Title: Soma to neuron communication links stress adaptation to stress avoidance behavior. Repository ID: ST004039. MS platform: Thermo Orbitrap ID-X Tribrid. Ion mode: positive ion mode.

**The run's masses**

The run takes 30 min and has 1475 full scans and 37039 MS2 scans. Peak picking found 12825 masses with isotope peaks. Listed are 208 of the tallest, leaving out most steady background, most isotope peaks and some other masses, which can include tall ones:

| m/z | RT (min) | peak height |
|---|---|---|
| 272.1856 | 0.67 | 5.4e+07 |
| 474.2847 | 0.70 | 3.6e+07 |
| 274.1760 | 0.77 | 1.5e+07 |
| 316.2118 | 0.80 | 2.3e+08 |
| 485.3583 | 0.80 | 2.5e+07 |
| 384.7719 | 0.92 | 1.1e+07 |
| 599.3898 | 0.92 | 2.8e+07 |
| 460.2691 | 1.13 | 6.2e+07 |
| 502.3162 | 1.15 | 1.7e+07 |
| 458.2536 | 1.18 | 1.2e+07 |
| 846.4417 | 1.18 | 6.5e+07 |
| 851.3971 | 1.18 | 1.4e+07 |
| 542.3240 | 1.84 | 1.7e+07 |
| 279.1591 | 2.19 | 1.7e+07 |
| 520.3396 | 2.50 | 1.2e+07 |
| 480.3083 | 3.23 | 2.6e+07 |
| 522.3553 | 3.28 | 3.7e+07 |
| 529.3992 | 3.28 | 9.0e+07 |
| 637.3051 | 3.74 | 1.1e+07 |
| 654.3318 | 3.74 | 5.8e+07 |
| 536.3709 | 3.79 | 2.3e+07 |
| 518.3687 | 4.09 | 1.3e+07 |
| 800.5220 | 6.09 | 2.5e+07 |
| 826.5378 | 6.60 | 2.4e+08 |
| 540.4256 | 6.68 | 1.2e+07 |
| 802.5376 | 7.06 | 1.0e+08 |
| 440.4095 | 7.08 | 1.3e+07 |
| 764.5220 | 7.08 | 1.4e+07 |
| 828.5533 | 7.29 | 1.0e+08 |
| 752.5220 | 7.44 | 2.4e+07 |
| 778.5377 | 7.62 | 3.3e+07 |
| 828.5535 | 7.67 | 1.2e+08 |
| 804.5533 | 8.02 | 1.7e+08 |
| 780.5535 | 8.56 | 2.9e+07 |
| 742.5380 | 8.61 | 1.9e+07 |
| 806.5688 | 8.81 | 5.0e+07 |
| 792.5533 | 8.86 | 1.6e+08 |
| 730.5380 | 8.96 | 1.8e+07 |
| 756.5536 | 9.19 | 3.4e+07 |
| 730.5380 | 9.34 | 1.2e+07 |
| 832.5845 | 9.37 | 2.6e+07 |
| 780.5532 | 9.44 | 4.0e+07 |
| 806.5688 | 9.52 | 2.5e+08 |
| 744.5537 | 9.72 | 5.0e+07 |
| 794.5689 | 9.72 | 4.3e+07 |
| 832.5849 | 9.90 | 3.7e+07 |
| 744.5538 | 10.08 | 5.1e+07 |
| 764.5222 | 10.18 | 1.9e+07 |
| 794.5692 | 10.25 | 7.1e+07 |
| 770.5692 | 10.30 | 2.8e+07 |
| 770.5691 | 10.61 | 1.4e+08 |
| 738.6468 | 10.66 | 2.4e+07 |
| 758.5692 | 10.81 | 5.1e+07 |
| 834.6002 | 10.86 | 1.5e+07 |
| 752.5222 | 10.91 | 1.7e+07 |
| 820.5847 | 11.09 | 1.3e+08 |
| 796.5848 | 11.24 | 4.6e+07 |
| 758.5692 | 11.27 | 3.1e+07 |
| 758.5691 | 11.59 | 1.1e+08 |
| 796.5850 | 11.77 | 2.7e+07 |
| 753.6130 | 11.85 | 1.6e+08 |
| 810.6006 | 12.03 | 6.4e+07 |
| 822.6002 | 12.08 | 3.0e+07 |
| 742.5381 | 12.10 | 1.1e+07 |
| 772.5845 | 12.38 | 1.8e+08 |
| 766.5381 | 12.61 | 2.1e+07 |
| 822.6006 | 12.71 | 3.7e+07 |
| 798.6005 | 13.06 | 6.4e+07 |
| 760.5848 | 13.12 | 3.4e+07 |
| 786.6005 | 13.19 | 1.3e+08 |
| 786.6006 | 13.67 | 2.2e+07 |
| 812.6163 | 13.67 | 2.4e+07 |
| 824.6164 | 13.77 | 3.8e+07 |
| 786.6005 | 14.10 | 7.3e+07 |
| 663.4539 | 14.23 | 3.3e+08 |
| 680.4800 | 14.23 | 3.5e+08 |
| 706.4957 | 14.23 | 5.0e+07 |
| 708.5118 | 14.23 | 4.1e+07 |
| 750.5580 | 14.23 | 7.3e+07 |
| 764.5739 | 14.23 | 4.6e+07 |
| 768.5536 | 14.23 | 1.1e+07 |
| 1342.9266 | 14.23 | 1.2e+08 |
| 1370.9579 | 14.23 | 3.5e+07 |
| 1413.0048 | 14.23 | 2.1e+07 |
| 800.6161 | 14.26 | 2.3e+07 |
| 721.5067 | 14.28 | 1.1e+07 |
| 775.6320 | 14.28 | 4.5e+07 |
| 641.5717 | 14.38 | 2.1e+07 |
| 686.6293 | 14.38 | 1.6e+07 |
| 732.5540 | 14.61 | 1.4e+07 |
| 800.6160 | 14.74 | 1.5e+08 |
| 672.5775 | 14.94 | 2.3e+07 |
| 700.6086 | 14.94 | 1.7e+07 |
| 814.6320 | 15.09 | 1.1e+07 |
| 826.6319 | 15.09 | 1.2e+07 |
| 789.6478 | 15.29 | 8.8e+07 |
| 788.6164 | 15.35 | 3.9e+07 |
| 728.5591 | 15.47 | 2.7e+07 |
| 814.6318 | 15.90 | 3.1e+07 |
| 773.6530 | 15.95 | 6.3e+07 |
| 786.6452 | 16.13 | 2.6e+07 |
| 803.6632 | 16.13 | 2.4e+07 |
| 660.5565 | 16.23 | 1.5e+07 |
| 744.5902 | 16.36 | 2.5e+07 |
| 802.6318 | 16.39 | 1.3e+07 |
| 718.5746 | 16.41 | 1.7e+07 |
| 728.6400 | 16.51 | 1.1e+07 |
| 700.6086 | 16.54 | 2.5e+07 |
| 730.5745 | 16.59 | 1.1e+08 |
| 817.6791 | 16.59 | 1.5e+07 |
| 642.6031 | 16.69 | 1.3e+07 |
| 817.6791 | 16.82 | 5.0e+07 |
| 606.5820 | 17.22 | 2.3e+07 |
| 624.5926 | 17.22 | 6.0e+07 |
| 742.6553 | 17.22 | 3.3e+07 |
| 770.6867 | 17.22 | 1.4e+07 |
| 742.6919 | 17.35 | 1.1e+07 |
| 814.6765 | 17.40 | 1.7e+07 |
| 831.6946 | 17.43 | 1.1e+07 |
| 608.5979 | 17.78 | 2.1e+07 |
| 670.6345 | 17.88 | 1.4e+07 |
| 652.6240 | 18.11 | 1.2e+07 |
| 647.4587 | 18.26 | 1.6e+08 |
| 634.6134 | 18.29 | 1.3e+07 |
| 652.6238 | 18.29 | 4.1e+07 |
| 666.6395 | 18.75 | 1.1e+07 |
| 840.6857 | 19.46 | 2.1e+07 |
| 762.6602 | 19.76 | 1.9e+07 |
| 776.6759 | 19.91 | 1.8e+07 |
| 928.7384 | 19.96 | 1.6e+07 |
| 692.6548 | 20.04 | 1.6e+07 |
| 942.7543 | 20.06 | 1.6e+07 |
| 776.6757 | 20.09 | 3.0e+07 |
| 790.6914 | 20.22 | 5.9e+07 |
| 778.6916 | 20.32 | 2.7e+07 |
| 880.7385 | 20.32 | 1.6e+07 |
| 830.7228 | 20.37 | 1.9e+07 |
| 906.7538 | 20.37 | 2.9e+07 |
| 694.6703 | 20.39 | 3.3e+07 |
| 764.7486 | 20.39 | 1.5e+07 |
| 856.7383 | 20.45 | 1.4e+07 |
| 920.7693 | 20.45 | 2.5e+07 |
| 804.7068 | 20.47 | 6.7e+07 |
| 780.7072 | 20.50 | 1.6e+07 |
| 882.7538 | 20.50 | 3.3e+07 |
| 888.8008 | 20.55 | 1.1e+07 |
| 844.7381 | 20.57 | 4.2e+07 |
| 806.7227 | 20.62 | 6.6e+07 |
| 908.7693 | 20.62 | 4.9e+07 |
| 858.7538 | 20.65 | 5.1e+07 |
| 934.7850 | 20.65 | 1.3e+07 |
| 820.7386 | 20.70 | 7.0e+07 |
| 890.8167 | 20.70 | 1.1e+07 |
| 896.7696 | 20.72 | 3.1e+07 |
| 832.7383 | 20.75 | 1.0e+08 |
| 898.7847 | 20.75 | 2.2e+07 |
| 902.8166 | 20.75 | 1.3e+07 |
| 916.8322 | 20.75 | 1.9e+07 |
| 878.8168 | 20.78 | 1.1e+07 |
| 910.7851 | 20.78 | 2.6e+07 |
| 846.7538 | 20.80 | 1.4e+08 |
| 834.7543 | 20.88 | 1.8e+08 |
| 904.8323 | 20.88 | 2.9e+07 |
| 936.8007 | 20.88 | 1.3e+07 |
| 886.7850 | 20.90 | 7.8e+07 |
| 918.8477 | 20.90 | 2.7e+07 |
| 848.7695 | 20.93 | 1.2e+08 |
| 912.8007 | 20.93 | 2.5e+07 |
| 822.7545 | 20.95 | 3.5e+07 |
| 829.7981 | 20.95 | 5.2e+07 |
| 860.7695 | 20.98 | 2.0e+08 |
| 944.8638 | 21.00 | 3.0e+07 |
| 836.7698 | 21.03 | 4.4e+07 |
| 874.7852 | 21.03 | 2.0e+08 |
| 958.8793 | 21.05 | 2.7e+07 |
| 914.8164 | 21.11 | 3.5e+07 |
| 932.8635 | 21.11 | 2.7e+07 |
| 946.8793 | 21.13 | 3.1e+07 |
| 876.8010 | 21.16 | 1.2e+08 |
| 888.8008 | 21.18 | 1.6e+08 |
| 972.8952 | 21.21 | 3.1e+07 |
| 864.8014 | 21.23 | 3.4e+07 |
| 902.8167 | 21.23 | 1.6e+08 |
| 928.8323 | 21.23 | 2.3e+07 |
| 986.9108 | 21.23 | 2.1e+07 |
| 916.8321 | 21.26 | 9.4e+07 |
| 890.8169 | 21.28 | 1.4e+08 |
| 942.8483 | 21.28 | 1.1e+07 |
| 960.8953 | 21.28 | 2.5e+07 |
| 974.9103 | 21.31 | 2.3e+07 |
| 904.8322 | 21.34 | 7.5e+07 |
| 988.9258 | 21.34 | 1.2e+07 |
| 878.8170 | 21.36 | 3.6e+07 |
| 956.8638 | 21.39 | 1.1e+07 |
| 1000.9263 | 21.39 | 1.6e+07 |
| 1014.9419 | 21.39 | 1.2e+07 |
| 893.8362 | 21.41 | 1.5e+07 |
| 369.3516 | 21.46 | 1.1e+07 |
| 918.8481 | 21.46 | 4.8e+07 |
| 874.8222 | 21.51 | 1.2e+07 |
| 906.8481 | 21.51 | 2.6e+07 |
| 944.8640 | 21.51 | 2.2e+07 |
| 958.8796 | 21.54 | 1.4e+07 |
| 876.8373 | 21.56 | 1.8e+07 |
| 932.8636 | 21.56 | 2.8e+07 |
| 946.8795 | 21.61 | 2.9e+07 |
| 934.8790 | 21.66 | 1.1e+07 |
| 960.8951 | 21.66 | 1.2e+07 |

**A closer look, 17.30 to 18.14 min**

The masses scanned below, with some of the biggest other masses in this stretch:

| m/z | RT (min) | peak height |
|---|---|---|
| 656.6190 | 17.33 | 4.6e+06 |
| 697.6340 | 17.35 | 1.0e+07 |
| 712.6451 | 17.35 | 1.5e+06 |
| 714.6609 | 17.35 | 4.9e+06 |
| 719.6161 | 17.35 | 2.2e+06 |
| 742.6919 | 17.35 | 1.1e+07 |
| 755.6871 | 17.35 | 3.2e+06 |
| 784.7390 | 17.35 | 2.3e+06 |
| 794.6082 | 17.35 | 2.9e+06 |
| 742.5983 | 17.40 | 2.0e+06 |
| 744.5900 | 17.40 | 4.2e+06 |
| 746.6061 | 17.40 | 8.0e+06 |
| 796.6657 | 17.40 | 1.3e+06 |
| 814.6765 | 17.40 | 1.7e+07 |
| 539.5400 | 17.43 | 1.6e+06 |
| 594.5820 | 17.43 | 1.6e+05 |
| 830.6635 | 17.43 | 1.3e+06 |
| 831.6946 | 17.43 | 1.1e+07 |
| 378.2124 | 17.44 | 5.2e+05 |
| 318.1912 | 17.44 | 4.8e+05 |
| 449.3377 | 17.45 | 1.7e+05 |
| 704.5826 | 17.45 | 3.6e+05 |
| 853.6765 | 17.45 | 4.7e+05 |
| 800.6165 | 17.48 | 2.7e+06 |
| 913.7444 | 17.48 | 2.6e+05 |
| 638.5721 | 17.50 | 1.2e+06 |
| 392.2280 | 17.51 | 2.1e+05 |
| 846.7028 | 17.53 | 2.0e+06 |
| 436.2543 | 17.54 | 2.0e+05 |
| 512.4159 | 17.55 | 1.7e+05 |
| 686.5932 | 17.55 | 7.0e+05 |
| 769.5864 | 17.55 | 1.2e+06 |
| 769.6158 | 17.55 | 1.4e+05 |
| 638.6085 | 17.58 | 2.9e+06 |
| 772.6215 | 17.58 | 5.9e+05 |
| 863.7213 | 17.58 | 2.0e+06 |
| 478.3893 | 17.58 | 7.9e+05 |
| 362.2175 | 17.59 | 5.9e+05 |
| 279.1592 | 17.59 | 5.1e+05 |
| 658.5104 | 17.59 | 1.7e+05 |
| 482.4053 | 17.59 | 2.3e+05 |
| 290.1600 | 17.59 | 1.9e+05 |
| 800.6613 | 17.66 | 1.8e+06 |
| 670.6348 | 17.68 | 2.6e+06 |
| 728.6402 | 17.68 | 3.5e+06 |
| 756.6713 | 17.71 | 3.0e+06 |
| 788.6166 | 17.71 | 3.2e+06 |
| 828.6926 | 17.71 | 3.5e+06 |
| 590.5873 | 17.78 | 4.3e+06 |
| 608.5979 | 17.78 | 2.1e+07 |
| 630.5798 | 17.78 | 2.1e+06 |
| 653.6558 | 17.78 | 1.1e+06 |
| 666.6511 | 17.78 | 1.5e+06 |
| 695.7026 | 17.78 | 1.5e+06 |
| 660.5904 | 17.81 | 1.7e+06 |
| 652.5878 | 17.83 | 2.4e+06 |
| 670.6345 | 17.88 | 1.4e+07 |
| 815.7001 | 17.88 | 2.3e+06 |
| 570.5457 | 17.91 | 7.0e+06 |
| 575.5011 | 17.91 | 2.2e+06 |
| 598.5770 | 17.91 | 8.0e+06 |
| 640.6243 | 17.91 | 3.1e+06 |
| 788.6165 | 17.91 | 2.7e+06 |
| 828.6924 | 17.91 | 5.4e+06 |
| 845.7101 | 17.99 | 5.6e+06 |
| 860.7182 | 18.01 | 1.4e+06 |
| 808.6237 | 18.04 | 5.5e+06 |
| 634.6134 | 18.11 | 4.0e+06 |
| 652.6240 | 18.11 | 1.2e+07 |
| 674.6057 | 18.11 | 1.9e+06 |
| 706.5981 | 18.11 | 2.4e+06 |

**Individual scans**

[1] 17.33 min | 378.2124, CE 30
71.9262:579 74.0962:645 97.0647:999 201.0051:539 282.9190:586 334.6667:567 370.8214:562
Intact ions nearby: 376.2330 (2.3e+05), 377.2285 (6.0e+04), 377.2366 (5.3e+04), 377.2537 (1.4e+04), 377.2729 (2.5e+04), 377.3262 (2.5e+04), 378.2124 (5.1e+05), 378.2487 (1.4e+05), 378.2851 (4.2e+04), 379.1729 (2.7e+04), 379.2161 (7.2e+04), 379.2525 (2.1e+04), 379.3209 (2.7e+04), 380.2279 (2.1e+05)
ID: Tentative composition C17H32NO8+. A better scan would help confirm this. Some main peaks are unassigned, so the spectrum may be mixed.

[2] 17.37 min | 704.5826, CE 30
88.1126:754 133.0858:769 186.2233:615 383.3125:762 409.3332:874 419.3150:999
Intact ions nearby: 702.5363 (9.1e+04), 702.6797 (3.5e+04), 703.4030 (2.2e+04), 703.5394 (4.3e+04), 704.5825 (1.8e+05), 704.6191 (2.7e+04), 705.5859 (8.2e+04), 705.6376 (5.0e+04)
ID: The ion is C43H78NO6+. A better scan would help confirm this.
Peak formulas, by exact mass: 419.3150 C26H43O4+

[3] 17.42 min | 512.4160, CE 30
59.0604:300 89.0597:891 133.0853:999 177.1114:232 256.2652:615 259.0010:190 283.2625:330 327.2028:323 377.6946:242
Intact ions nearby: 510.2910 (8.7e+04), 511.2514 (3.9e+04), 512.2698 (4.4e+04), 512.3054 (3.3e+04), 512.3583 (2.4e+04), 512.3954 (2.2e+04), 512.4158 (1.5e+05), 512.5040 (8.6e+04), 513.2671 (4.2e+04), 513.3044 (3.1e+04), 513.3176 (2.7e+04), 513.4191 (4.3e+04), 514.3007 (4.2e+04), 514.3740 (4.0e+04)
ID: Tentative composition C26H58NO8+. A better scan would help confirm this. The spectrum may be mixed.
Peak formulas, by exact mass: 89.0597 C4H9O2+; 133.0853 C6H13O3+; 177.1114 C8H17O4+
Chance of each structure for C26H54O8 [M+NH4]+: Dodecylheptaglycol, CCCCCCCCCCCCOCCOCCOCCOCCOCCOCCOCCO 0.21; CCCCCCOCCOCCOCCOCCOCCOCCOCCOCCCCCC 0.08; CCCCCCCOCCOCCOCCOCCOCCOCCOCCOCCCCC 0.06; none of these 0.65

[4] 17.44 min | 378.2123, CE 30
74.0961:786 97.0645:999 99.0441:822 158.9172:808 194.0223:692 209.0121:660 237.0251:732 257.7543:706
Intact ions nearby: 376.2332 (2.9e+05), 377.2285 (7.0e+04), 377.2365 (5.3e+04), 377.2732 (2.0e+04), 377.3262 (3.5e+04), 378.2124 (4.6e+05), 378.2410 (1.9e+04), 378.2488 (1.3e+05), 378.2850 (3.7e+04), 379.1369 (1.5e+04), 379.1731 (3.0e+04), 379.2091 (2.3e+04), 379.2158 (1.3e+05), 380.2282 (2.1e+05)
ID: Tentative composition C17H32NO8+. A better scan would help confirm this.

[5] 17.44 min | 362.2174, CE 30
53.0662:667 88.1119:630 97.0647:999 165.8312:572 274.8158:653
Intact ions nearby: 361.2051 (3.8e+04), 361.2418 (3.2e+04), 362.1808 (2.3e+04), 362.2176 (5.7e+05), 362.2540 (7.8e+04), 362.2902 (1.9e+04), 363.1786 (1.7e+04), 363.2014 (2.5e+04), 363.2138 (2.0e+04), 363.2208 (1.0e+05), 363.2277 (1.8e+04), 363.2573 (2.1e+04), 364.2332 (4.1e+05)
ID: The ion is C17H32NO7+. A better scan would help confirm this. Some main peaks are unassigned, so the spectrum may be mixed.

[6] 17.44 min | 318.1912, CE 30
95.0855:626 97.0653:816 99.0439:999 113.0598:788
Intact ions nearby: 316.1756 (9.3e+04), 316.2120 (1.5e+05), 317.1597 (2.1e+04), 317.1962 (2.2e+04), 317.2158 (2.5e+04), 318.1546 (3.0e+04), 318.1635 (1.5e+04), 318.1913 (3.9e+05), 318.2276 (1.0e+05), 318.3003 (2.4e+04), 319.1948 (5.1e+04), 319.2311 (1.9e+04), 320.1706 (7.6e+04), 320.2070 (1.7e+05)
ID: Tentative composition C15H28NO6+.
Peak formulas, by exact mass: 95.0855 C7H11+; 97.0653 C6H9O+; 99.0439 C5H7O2+; 113.0598 C6H9O2+

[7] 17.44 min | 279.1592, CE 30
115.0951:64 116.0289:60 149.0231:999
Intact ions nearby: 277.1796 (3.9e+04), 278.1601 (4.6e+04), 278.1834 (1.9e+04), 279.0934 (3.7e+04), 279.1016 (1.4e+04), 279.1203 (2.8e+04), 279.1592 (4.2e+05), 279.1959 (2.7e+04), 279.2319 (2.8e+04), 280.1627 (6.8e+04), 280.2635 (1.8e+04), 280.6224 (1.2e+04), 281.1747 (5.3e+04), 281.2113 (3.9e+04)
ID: Tentative composition C16H23O4+.
Peak formulas, by exact mass: 149.0231 C8H5O3+ (C8H18O lost)
Chance of each structure for C16H22O4 [M+H]+: Dibutyl phthalate, CCCCOC(=O)c1ccccc1C(=O)OCCCC 0.26; Diisobutyl phthalate, CC(C)COC(=O)c1ccccc1C(=O)OCC(C)C 0.05; Octyl hydrogen phthalate, CCCCCCCCOC(=O)c1ccccc1C(=O)O 0.04; none of these 0.65

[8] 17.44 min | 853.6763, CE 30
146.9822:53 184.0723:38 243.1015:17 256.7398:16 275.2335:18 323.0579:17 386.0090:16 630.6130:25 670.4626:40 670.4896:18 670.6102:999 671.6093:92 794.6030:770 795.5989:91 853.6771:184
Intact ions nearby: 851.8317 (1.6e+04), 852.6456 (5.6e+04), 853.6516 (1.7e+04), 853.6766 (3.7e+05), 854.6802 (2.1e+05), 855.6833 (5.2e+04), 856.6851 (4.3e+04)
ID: Lipid SM 42:1;O3 (C47H95N2O7P, [M+Na]+); chains and positions are not fixed.
Peak formulas, by exact mass: 146.9822 C2H5NaO4P+; 670.6102 C42H81NNaO3+ (C5H14NO4P lost); 794.6030 C44H86NNaO7P+ (C3H9N lost); 795.5989 C43H85N2NaO7P+ (C4H10 lost); 853.6771 C47H95N2NaO7P+ precursor

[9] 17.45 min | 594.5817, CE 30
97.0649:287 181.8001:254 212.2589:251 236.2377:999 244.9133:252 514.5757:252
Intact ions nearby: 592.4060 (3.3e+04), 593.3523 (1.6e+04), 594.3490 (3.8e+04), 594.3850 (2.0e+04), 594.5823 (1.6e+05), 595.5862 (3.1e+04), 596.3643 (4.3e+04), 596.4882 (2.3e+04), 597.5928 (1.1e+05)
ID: A weak lead: Cer 38:1;O2, C38H75NO3, [M+H]+.
Peak formulas, by exact mass: 97.0649 C6H9O+; 236.2377 C16H30N+

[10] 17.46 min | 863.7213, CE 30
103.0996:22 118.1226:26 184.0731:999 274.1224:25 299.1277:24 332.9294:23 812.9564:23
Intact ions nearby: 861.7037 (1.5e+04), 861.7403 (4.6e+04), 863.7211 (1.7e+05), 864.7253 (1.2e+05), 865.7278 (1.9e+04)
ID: Likely formula C48H96NO8P ([M+NH4]+, ion C48H100N2O8P+).
Peak formulas, by exact mass: 184.0731 C5H15NO4P+

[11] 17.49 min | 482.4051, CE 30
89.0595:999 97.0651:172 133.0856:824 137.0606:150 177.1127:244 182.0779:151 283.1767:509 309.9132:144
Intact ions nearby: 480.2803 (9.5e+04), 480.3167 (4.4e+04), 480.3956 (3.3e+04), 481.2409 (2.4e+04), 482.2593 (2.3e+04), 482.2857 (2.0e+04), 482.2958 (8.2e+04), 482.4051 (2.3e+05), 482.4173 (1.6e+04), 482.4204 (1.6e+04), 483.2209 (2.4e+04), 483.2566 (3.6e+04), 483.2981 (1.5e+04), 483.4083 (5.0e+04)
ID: Likely formula C25H52O7 ([M+NH4]+, ion C25H56NO7+). Likely class: Organooxygen compounds.
Peak formulas, by exact mass: 97.0651 C6H9O+
Chance of each structure for C25H52O7 [M+NH4]+: CCCCCCCCCCCCCOCCOCCOCCOCCOCCOCCO 0.27; CCCCCCCCCCCC(C)OCCOCCOCCOCCOCCOCCO (in silico) 0.08; none of these 0.65

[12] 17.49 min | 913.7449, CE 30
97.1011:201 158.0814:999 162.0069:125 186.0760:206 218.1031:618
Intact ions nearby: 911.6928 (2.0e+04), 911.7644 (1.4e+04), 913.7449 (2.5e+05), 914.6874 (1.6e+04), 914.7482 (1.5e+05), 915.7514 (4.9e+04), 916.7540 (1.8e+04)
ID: Small ions: 158.0814 C7H12NO3+, 97.1011 C7H13+. Formula: undetermined. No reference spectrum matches.

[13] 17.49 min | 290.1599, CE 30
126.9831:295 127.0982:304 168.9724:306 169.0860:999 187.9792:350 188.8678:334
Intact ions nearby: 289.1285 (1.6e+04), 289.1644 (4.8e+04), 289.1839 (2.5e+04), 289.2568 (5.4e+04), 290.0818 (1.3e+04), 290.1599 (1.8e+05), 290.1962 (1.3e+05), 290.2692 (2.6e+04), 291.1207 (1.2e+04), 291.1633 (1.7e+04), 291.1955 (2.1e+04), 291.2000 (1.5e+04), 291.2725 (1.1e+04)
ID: The ion is C13H24NO6+. A better scan would help confirm this. The spectrum may be mixed.
Peak formulas, by exact mass: 169.0860 C9H13O3+ (C4H11NO3 lost)

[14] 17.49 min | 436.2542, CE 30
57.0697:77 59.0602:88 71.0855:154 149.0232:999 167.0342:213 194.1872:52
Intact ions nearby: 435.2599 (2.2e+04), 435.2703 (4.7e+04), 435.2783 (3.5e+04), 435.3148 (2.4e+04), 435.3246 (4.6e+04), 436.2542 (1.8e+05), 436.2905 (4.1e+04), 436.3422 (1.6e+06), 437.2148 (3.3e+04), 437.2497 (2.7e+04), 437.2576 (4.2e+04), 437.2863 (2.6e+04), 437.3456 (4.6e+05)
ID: Small ions: 71.0855 C5H11+, 59.0602 C2H7N2+, 57.0697 C4H9+. Formula: undetermined. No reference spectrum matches. The spectrum may be mixed.

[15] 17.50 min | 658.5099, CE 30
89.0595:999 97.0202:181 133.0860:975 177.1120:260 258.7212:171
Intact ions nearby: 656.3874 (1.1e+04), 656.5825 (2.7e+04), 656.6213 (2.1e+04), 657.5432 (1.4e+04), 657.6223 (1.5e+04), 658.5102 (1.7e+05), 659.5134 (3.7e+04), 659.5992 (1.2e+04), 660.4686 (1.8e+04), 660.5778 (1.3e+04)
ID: Likely formula C33H68O11 ([M+NH4]+, ion C33H72NO11+).
Peak formulas, by exact mass: 89.0595 C4H9O2+; 133.0860 C6H13O3+; 177.1120 C8H17O4+
Chance of each structure for C33H68O11 [M+NH4]+: C13-Alcohol-10-ethoxylate, CCCCCCCCCCCCCOCCOCCOCCOCCOCCOCCOCCOCCOCCOCCO 0.18; none of these 0.82

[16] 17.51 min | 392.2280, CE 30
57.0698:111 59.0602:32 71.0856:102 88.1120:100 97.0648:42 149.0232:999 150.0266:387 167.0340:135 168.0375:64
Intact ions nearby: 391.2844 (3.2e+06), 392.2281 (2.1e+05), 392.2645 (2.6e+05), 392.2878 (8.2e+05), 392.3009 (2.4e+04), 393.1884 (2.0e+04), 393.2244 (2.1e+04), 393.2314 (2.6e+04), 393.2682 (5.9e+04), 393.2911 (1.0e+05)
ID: Tentative composition C18H34NO8+. This spectrum alone may not be enough to confirm it. The spectrum may be mixed.
Peak formulas, by exact mass: 57.0698 C4H9+; 71.0856 C5H11+; 97.0648 C6H9O+; 149.0232 C8H5O3+; 167.0340 C8H7O4+

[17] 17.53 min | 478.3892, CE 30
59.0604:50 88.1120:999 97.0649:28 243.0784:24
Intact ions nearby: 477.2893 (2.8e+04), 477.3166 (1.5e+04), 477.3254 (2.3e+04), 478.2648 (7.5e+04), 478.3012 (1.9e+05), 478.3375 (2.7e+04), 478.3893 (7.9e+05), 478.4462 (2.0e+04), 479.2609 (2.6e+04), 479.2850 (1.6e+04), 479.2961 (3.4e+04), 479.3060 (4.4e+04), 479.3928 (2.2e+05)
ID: Tentative composition C29H52NO4+.
Peak formulas, by exact mass: 88.1120 C5H14N+

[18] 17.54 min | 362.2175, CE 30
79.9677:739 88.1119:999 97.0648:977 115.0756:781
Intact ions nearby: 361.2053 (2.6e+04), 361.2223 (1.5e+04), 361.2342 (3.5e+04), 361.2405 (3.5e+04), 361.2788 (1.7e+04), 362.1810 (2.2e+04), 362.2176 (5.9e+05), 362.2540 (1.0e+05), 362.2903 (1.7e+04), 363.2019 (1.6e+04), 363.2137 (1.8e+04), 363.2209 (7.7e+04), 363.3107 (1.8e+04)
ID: Tentative composition C17H32NO7+. A better scan would help confirm this.
Peak formulas, by exact mass: 88.1119 C5H14N+; 97.0648 C6H9O+; 115.0756 C6H11O2+

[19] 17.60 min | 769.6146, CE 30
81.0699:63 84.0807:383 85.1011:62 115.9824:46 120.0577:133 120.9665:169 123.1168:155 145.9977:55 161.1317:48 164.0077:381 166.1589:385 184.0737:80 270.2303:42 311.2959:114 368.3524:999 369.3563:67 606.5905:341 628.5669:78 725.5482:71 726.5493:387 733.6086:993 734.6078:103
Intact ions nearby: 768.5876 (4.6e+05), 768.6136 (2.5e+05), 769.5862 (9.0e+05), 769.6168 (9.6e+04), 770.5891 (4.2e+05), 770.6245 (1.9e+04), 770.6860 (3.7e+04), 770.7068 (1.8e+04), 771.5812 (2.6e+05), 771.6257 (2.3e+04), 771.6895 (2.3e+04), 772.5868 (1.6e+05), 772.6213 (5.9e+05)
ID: Small ions: 166.1589 C11H20N+, 123.1168 C9H15+, 85.1011 C6H13+, 84.0807 C5H10N+, 81.0699 C6H9+. Commonly read as 84.0807 (lysine or pipecolate immonium), though other structures fit. Formula: undetermined. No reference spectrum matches. The spectrum may be mixed.

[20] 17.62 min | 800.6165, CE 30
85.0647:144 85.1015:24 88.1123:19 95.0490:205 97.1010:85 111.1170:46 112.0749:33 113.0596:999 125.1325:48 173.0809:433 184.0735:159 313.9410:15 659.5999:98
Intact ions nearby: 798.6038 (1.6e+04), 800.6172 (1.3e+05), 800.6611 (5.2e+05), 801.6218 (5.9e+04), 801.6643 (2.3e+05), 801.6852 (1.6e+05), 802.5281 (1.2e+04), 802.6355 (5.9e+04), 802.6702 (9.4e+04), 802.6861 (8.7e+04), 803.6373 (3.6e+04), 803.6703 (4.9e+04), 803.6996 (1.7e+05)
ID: Tentative composition C45H87NO8P+. The spectrum may be mixed.
Peak formulas, by exact mass: 85.0647 C5H9O+; 95.0490 C6H7O+; 97.1010 C7H13+; 111.1170 C8H15+; 113.0596 C6H9O2+; 125.1325 C9H17+; 173.0809 C8H13O4+; 184.0735 C5H15NO4P+

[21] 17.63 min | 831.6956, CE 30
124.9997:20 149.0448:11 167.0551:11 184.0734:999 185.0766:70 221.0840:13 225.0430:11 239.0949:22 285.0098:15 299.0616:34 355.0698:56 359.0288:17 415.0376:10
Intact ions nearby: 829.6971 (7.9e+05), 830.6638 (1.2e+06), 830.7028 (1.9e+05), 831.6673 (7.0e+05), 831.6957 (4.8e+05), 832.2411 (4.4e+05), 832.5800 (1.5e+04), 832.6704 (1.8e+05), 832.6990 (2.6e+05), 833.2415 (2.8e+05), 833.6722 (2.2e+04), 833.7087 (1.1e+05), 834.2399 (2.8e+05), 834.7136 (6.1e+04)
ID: Comes out with scan 8, and together they fit one molecule, C47H95N2O7P, as [M+Na]+ there and [M+H]+ here. A weak lead: SM 42:1;O3, C47H95N2O7P, [M+H]+. A better scan would help confirm this. The spectrum may be mixed.
Peak formulas, by exact mass: 184.0734 C5H15NO4P+

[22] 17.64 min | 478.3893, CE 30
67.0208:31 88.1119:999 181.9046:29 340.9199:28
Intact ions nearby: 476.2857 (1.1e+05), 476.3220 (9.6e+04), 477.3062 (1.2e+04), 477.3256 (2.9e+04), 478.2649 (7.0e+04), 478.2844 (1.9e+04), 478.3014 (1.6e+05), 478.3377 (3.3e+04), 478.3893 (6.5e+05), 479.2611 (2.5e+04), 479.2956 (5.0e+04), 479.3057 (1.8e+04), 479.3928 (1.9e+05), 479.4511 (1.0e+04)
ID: Tentative composition C29H52NO4+. Likely class: Steroids and steroid derivatives.
Peak formulas, by exact mass: 88.1119 C5H14N+

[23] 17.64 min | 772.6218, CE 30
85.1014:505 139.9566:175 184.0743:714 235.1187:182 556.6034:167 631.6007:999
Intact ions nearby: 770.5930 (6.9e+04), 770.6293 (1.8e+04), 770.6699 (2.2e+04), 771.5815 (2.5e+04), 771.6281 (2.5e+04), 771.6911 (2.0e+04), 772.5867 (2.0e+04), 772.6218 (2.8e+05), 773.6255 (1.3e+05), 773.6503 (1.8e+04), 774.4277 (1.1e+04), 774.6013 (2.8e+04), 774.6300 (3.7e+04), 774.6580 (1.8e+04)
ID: Tentative composition C44H87NO7P+. Likely class: Glycerophospholipids. A better scan would help confirm this.
Peak formulas, by exact mass: 85.1014 C6H13+; 631.6007 C42H79O3+ (C2H8NO4P lost)

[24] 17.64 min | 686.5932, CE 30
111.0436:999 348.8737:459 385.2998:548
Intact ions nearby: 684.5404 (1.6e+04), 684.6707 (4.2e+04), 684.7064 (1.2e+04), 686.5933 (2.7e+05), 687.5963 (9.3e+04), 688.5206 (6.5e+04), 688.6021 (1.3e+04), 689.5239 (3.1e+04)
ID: Tentative composition C40H80NO7+. A better scan would help confirm this.

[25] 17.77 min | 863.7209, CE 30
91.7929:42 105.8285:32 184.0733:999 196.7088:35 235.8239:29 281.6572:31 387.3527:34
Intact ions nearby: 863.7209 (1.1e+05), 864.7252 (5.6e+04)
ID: Likely formula C48H96NO8P ([M+NH4]+, ion C48H100N2O8P+).
Peak formulas, by exact mass: 184.0733 C5H15NO4P+

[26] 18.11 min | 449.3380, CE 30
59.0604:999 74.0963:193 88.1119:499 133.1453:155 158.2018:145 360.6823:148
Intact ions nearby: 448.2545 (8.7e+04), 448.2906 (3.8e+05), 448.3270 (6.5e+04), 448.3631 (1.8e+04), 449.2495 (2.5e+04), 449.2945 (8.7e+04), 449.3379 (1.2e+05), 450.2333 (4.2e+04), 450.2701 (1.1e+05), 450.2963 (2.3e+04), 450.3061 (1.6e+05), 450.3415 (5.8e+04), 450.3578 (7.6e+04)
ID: Small ions: 88.1119 C5H14N+, 74.0963 C4H12N+, 59.0604 C2H7N2+. Formula candidates: C26H45N2O4+ 0.21. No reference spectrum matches. The spectrum may be mixed.

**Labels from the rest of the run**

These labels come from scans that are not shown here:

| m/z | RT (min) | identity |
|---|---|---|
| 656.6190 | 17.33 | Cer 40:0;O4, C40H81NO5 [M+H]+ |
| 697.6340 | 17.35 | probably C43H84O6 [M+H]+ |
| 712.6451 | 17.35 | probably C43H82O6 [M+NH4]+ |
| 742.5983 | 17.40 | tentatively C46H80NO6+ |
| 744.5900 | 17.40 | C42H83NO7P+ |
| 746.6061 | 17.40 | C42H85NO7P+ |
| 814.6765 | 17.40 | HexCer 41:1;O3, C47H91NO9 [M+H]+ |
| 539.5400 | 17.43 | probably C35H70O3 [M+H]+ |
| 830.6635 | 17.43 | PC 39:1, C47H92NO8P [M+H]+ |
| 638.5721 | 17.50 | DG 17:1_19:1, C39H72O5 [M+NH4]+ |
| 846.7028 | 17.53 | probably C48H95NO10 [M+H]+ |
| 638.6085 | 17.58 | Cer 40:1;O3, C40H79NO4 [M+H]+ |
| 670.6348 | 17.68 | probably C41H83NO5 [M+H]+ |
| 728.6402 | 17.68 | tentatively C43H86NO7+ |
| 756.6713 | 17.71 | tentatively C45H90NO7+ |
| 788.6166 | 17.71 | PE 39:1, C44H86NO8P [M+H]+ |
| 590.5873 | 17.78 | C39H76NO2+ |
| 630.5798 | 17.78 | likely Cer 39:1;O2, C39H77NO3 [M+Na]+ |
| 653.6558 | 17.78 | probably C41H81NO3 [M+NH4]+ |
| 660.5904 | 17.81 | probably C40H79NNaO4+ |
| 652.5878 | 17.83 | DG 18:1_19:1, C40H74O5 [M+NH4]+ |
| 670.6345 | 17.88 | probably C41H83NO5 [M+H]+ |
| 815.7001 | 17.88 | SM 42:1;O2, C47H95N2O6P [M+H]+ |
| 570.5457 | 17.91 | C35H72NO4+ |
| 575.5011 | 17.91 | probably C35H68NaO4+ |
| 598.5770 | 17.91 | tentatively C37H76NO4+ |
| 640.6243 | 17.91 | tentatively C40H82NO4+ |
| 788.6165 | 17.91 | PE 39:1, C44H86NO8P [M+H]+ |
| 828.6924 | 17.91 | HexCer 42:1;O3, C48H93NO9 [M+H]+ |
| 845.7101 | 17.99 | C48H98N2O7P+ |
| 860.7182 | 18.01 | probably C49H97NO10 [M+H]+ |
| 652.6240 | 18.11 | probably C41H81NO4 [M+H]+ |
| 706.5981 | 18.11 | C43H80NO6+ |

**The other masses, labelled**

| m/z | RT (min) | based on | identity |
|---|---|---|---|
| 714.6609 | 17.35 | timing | probably [M+NH4]+ of the molecule that gives 697.6340 (C43H84O6) |
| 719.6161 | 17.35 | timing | probably [M+Na]+ of the molecule that gives 697.6340 (C43H84O6) |
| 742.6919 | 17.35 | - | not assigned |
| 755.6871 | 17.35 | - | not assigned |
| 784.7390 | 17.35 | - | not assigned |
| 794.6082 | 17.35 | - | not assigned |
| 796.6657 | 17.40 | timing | probably [M+H-H2O]+ of the molecule that gives 814.6765 (HexCer 41:1;O3) |
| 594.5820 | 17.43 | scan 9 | tentatively Cer 38:1;O2, C38H75NO3 [M+H]+ |
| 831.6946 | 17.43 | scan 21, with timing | probably [M+H]+ of the molecule that gives 853.6765 (SM 42:1;O3) |
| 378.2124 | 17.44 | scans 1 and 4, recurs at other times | tentatively C17H32NO8+ (the spectrum may be mixed) (perhaps background, or a peak's tail) |
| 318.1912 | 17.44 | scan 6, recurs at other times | tentatively C15H28NO6+ (perhaps background, or a peak's tail) |
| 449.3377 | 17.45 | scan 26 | not assigned |
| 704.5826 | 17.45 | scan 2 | probably C43H78NO6+ |
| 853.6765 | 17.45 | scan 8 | SM 42:1;O3, C47H95N2O7P [M+Na]+ |
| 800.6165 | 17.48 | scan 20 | tentatively C45H87NO8P+ (the spectrum may be mixed) |
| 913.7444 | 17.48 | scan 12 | not assigned |
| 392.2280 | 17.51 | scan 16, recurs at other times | tentatively C18H34NO8+ (the spectrum may be mixed) (perhaps background, or a peak's tail) |
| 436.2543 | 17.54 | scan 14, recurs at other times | not assigned (perhaps background, or a peak's tail) |
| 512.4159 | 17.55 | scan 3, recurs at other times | tentatively C26H58NO8+ (the spectrum may be mixed) (perhaps background, or a peak's tail) |
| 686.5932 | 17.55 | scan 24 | tentatively C40H80NO7+ |
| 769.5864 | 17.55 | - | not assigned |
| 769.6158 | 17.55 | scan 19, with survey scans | probably an isotope peak of 768.6136 |
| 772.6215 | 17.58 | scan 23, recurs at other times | tentatively C44H87NO7P+ (perhaps background, or a peak's tail) |
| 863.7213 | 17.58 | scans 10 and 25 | probably C48H96NO8P [M+NH4]+ |
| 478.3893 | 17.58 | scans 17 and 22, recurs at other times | tentatively C29H52NO4+ (perhaps background, or a peak's tail) |
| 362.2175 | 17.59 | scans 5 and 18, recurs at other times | probably C17H32NO7+ (the spectrum may be mixed) (perhaps background, or a peak's tail) |
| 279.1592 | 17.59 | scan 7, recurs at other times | tentatively C16H23O4+ (perhaps background, or a peak's tail) |
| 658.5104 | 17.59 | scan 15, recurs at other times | probably C33H68O11 [M+NH4]+ (perhaps background, or a peak's tail) |
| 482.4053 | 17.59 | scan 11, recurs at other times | probably C25H52O7 [M+NH4]+ (perhaps background, or a peak's tail) |
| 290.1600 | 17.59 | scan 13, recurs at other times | probably C13H24NO6+ (the spectrum may be mixed) (perhaps background, or a peak's tail) |
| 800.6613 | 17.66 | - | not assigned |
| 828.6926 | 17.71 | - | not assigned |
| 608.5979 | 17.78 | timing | probably [M+H]+ of the molecule that gives 630.5798 (likely Cer 39:1;O2) |
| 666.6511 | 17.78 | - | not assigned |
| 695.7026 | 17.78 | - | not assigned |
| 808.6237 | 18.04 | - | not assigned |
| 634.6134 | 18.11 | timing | probably [M+H-H2O]+ of the molecule that gives 652.6240 (C41H81NO4) |
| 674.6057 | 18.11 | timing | probably [M+Na]+ of the molecule that gives 652.6240 (C41H81NO4) |

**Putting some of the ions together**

- At 17.35 min, 3 masses probably come from one molecule, C43H84O6: 697.6340 [M+H]+, 719.6161 [M+Na]+ and 714.6609 [M+NH4]+.
- At 17.40 min, 2 masses probably come from one molecule, HexCer 41:1;O3 (C47H91NO9): 814.6765 [M+H]+ and 796.6657 [M+H-H2O]+.
- At 17.45 min, 2 masses probably come from one molecule, SM 42:1;O3 (C47H95N2O7P): 853.6765 [M+Na]+ and 831.6946 [M+H]+.
- At 17.78 min, 2 masses probably come from one molecule, likely Cer 39:1;O2 (C39H77NO3): 630.5798 [M+Na]+ and 608.5979 [M+H]+.
- At 18.11 min, 3 masses probably come from one molecule, C41H81NO4: 652.6240 [M+H]+, 674.6057 [M+Na]+ and 634.6134 [M+H-H2O]+.